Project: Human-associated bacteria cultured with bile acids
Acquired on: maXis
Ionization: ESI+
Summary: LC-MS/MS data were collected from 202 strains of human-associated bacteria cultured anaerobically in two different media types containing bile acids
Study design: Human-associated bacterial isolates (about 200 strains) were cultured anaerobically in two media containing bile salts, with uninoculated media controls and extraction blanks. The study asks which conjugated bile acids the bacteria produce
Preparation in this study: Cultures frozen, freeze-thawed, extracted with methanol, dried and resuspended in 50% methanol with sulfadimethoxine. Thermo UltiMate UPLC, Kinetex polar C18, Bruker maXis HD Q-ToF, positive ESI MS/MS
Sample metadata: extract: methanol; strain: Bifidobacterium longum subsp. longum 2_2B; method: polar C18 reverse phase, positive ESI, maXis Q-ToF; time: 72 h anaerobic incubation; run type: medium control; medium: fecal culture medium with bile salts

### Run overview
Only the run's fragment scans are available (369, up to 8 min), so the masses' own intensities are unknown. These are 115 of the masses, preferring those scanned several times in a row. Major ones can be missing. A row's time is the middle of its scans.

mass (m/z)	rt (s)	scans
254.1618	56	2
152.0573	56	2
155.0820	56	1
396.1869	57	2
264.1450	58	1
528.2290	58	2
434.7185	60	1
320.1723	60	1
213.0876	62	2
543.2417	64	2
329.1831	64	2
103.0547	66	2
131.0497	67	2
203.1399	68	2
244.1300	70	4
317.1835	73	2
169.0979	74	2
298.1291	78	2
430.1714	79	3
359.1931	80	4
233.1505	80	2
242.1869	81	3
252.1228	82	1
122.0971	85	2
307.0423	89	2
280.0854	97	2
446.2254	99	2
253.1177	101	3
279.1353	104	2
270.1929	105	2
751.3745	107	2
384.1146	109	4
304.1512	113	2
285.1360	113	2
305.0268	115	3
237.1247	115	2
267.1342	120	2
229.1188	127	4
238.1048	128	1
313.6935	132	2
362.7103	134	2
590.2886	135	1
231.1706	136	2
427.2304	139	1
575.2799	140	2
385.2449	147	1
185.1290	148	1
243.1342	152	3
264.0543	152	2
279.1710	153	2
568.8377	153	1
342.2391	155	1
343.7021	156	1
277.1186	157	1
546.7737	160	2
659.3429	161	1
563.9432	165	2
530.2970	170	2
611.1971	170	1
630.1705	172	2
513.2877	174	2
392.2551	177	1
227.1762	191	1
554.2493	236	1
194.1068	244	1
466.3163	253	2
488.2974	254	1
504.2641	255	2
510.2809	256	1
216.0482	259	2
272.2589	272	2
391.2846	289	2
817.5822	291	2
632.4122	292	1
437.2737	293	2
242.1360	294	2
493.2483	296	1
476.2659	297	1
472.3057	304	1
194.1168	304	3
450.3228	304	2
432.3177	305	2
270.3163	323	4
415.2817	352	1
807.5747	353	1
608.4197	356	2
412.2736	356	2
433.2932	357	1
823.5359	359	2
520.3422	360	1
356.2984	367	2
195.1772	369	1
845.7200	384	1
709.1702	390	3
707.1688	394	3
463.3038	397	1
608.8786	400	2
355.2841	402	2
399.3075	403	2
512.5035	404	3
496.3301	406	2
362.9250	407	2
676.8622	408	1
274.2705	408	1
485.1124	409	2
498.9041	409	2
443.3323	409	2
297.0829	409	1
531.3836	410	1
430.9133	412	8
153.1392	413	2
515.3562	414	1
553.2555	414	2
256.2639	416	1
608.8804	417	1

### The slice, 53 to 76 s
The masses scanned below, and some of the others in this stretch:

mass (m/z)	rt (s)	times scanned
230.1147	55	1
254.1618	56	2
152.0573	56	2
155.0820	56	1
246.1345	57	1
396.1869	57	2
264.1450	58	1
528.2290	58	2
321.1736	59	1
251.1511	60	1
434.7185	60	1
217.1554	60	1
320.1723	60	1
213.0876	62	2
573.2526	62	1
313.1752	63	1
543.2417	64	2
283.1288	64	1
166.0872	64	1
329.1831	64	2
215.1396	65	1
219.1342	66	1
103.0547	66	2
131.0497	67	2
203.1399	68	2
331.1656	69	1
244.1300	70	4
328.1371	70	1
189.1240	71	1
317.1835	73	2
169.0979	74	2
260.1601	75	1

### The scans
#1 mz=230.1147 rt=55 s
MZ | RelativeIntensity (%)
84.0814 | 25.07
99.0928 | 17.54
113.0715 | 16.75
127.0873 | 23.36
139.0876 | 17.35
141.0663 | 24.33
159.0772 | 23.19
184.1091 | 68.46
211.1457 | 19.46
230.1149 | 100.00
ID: C9H16N3O4+; most likely C9H15N3O4 as [M+H]+. No structure assigned.
Structure candidates for C9H15N3O4 [M+H]+, most likely first:
C=C(NC(=O)C(C)N)C(=O)NC(C)C(=O)O (in silico), p=10%
not listed, p=90%
Fragment ions:
84.0814 C5H10N+
99.0928 C5H11N2+
113.0715 C5H9N2O+
127.0873 C6H11N2O+
139.0876 C7H11N2O+
141.0663 C6H9N2O2+
159.0772 C6H11N2O3+
184.1091 C8H14N3O2+
230.1149 C9H16N3O4+ (precursor)

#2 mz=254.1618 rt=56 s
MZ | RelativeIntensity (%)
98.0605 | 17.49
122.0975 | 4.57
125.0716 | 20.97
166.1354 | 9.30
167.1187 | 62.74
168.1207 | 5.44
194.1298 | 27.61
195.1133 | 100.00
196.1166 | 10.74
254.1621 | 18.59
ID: Tentatively Verpacamide A, NC(N)=NCCCC1NC(=O)C2CCCN2C1=O or a related isomer (C11H19N5O2, [M+H]+). Class: Carboxylic acids and derivatives.
Fragment ions:
98.0605 C5H8NO+
122.0975 C8H12N+
125.0716 C6H9N2O+
167.1187 C9H15N2O+
194.1298 C10H16N3O+
195.1133 C10H15N2O2+
254.1621 C11H20N5O2+ (precursor)

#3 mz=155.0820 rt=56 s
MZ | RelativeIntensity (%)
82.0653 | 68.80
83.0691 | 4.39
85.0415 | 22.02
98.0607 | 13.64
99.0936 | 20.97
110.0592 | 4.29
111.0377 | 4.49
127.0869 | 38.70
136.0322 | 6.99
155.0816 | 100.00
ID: Ion formula C7H11N2O2+; adduct and structure open. A better scan would help confirm this.
Structure candidates for C7H10N2O2 [M+H]+, most likely first:
Cyclo-prolylglycine, O=C1NCC(=O)N2CCCC12, p=30%
not listed, p=70%
Fragment ions:
82.0653 C5H8N+
98.0607 C5H8NO+
127.0869 C6H11N2O+
155.0816 C7H11N2O2+ (precursor)

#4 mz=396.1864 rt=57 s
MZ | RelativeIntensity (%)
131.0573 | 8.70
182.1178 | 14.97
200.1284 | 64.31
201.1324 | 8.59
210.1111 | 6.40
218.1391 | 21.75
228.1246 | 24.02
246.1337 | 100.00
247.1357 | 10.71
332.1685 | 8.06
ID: C16H30NO10+; most likely C16H29NO10 as [M+H]+. No structure assigned.
Fragment ions:
182.1178 C10H16NO2+
200.1284 C10H18NO3+
218.1391 C10H20NO4+
228.1246 C11H18NO4+
246.1337 C11H20NO5+

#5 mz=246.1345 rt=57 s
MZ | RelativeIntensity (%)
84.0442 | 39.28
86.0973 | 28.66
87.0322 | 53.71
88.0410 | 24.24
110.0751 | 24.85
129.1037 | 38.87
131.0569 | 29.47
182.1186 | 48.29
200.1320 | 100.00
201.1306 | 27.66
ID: Best ion formula, uncertain: C11H20NO5+.

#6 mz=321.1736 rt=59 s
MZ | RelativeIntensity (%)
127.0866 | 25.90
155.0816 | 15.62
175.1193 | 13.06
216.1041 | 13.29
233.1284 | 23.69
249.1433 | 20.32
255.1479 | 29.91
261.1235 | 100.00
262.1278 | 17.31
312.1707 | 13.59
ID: Not annotated.

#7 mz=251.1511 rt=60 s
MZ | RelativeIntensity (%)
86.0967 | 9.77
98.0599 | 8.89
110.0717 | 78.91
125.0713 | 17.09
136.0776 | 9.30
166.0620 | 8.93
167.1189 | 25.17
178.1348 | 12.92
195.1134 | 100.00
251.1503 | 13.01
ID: C12H19N4O2+; most likely C12H18N4O2 as [M+H]+. No structure assigned. Class: Carboxylic acids and derivatives.
Structure candidates for C12H18N4O2 [M+H]+, most likely first:
Cyclo(histidyl-leucyl), CC(C)CC1NC(=O)C(Cc2cnc[nH]2)NC1=O, p=37%
not listed, p=63%
Fragment ions:
86.0967 C5H12N+
98.0599 C5H8NO+
110.0717 C5H8N3+
125.0713 C6H9N2O+
166.0620 C7H8N3O2+
167.1189 C9H15N2O+
178.1348 C10H16N3+
195.1134 C10H15N2O2+
251.1503 C12H19N4O2+ (precursor)

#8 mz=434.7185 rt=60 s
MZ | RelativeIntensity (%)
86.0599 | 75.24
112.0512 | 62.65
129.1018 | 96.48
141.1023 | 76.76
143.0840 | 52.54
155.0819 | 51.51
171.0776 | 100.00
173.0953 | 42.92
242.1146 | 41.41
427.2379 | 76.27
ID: Low-mass fragments fit 86.0599 C4H8NO+.

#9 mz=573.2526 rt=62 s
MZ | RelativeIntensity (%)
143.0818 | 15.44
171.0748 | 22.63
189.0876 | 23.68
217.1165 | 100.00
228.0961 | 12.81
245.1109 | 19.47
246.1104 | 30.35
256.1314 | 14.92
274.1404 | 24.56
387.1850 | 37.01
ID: C23H37N6O11+; most likely C23H36N6O11 as [M+H]+. No structure assigned. Class: Carboxylic acids and derivatives. A better scan would help confirm this.
Structure candidates for C23H36N6O11 [M+H]+, most likely first:
CC(O)C(NC(=O)C1CCCN1C(=O)CNC(=O)C1CC(O)CN1C(=O)C(CCC(=O)O)NC(=O)CN)C(=O)O (in silico), p=13%
not listed, p=87%
Fragment ions:
143.0818 C6H11N2O2+
171.0748 C5H9N5O2+•
245.1109 C5H17N4O7+
274.1404 C11H20N3O5+

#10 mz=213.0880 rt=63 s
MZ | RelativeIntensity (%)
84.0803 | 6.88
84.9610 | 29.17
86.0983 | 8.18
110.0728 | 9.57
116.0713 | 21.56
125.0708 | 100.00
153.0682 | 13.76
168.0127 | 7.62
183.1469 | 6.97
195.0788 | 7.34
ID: C9H13N2O4+; most likely C9H12N2O4 as [M+H]+. No structure assigned. Class: Carboxylic acids and derivatives. A better scan would help confirm this.
Structure candidates for C9H12N2O4 [M+H]+, most likely first:
O=C(O)CC1NC(=O)C2CCCN2C1=O, p=47%
not listed, p=53%
Fragment ions:
84.0803 C5H10N+
116.0713 C5H10NO2+
125.0708 C6H9N2O+

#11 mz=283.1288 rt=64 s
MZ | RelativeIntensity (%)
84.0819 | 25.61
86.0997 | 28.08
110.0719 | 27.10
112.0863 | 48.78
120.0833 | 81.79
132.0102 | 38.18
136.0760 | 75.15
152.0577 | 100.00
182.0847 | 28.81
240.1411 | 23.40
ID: Best ion formula, uncertain: C13H19N2O5+. A better scan would help confirm this.

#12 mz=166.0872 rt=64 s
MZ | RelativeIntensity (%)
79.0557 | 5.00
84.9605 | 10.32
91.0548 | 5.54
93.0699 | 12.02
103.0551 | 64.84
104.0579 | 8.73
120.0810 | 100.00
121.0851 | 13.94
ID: Tentatively Phenylalanine, NC(Cc1ccccc1)C(=O)O (C9H11NO2, [M+H]+). A better scan would help confirm this.
Structure candidates for C9H11NO2 [M+H]+, most likely first:
Phenylalanine, NC(Cc1ccccc1)C(=O)O, p=66%
not listed, p=34%
Fragment ions:
91.0548 C7H7+
93.0699 C7H9+
103.0551 C8H7+
120.0810 C8H10N+

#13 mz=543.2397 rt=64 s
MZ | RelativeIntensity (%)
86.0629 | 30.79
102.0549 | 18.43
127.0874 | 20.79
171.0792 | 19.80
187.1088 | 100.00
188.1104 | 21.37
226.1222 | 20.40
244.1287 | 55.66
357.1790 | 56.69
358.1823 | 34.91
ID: C22H35N6O10+; most likely C22H34N6O10 as [M+H]+. No structure assigned. A better scan would help confirm this.
Fragment ions:
102.0549 C4H8NO2+
127.0874 C6H11N2O+
171.0792 C10H9N3+•
187.1088 C8H15N2O3+
226.1222 C15H16NO+
358.1823 C12H28N3O9+

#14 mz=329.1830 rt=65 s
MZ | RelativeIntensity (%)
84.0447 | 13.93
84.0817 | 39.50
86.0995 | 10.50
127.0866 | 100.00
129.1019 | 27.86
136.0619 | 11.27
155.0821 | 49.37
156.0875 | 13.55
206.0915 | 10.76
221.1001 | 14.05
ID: Best ion formula, uncertain: C14H25N4O5+.
Fragment ions:
84.0447 C4H6NO+
84.0817 C5H10N+
127.0866 C6H11N2O+
129.1019 C6H13N2O+
155.0821 C7H11N2O2+

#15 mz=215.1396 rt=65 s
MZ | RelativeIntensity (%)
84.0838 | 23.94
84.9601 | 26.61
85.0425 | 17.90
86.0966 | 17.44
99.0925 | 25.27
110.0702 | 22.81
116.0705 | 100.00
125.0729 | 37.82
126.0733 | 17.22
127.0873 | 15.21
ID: Ion formula C10H19N2O3+; adduct and structure open. A better scan would help confirm this. Much of the strong signal is not assigned to this ion.

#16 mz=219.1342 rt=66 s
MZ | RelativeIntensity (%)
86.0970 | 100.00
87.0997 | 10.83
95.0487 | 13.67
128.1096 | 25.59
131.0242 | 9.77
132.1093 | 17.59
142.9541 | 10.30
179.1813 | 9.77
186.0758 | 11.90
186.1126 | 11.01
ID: C9H19N2O4+; most likely C9H18N2O4 as [M+H]+. No structure assigned. Class: Carboxylic acids and derivatives.
Fragment ions:
86.0970 C5H12N+
95.0487 C6H7O+

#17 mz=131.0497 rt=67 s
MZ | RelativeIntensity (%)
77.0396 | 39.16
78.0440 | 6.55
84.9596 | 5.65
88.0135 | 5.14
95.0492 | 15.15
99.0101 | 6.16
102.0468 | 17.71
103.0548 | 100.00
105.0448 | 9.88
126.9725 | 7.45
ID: Ion formula C9H7O+; adduct and structure open. A better scan would help confirm this.
Fragment ions:
77.0396 C6H5+
102.0468 C8H6+•
103.0548 C8H7+

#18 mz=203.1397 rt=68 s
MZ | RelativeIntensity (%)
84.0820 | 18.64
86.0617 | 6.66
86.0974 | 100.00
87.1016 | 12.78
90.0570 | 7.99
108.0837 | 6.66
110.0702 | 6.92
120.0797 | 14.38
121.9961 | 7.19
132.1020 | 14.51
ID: C9H19N2O3+; most likely C9H18N2O3 as [M+H]+. No structure assigned. Class: Carboxylic acids and derivatives.
Fragment ions:
84.0820 C5H10N+
86.0974 C5H12N+
132.1020 C6H14NO2+

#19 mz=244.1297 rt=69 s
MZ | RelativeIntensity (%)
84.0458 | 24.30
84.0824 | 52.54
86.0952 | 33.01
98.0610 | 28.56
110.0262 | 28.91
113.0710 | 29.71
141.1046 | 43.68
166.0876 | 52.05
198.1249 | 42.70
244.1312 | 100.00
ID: Best ion formula, uncertain: C10H18N3O4+. A better scan would help confirm this.

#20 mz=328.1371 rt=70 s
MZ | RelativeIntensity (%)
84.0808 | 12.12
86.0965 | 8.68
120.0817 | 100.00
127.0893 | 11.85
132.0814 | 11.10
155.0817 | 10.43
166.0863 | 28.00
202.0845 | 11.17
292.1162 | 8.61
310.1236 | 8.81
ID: C15H22NO7+; most likely C15H21NO7 as [M+H]+. No structure assigned. A better scan would help confirm this.
Fragment ions:
84.0808 C5H10N+
86.0965 C5H12N+
120.0817 C8H10N+
132.0814 C9H10N+
166.0863 C9H12NO2+

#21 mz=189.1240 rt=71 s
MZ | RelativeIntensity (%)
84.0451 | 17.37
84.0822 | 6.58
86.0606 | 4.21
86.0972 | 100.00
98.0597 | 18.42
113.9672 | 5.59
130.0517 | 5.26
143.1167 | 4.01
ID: C8H17N2O3+; most likely C8H16N2O3 as [M+H]+. No structure assigned. Class: Carboxylic acids and derivatives.
Structure candidates for C8H16N2O3 [M+H]+, most likely first:
Gly-Leu, CC(C)CC(NC(=O)CN)C(=O)O, p=13%
Gly-Ile, CCC(C)C(NC(=O)CN)C(=O)O, p=10%
not listed, p=77%
Fragment ions:
84.0451 C4H6NO+
86.0606 C4H8NO+
86.0972 C5H12N+
98.0597 C5H8NO+

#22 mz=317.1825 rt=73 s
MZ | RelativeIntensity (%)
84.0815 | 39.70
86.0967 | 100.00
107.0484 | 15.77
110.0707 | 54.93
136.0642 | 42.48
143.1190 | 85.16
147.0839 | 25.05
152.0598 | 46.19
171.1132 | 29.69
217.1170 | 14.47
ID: C13H25N4O5+; most likely C13H24N4O5 as [M+H]+. No structure assigned. A better scan would help confirm this.
Structure candidates for C13H24N4O5 [M+H]+, most likely first:
Gly-Leu-Gln, CC(C)CC(NC(=O)CN)C(=O)NC(CCC(N)=O)C(=O)O, p=14%
Gly-Ile-Gln, CCC(C)C(NC(=O)CN)C(=O)NC(CCC(N)=O)C(=O)O, p=10%
not listed, p=76%
Fragment ions:
84.0815 C5H10N+
86.0967 C5H12N+
110.0707 C5H8N3+
136.0642 C7H8N2O+•
143.1190 C7H15N2O+
171.1132 C8H15N2O2+

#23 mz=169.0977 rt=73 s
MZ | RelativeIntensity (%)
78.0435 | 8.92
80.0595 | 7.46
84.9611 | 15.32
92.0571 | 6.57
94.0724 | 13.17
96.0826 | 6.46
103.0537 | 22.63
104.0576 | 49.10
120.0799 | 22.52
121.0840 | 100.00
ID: Best ion formula, uncertain: C8H13N2O2+. Much of the strong signal is not assigned to this ion.

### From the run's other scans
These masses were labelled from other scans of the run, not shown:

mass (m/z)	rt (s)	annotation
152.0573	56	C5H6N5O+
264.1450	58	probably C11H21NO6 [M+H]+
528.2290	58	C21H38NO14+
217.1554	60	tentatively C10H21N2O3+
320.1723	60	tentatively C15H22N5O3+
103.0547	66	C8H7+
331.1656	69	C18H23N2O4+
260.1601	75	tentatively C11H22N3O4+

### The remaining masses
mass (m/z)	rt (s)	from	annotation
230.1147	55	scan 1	probably C9H15N3O4 [M+H]+
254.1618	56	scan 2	tentatively Verpacamide A or an isomer, C11H19N5O2 [M+H]+
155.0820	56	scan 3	probably C7H11N2O2+
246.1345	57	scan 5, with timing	probably [M+H-H2O]+ of the molecule that gives 264.1450 (C11H21NO6)
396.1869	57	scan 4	probably C16H29NO10 [M+H]+
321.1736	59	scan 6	unassigned
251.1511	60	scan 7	probably C12H18N4O2 [M+H]+
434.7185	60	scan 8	unassigned
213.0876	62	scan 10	probably C9H12N2O4 [M+H]+
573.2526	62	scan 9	probably C23H36N6O11 [M+H]+
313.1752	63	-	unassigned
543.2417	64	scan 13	probably C22H34N6O10 [M+H]+
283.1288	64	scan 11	tentatively C13H19N2O5+
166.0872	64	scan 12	tentatively Phenylalanine, C9H11NO2 [M+H]+
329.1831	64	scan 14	tentatively C14H25N4O5+
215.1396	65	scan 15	probably C10H19N2O3+ (the spectrum may be mixed)
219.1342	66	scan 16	probably C9H18N2O4 [M+H]+
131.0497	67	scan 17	probably C9H7O+
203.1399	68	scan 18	probably C9H18N2O3 [M+H]+
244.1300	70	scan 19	tentatively C10H18N3O4+
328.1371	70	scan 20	probably C15H21NO7 [M+H]+
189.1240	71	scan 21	probably C8H16N2O3 [M+H]+
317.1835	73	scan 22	probably C13H24N4O5 [M+H]+
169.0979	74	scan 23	tentatively C8H13N2O2+ (the spectrum may be mixed)

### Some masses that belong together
- At 58 s, 2 masses probably come from one molecule, C11H21NO6: 264.1450 [M+H]+ and 246.1345 [M+H-H2O]+.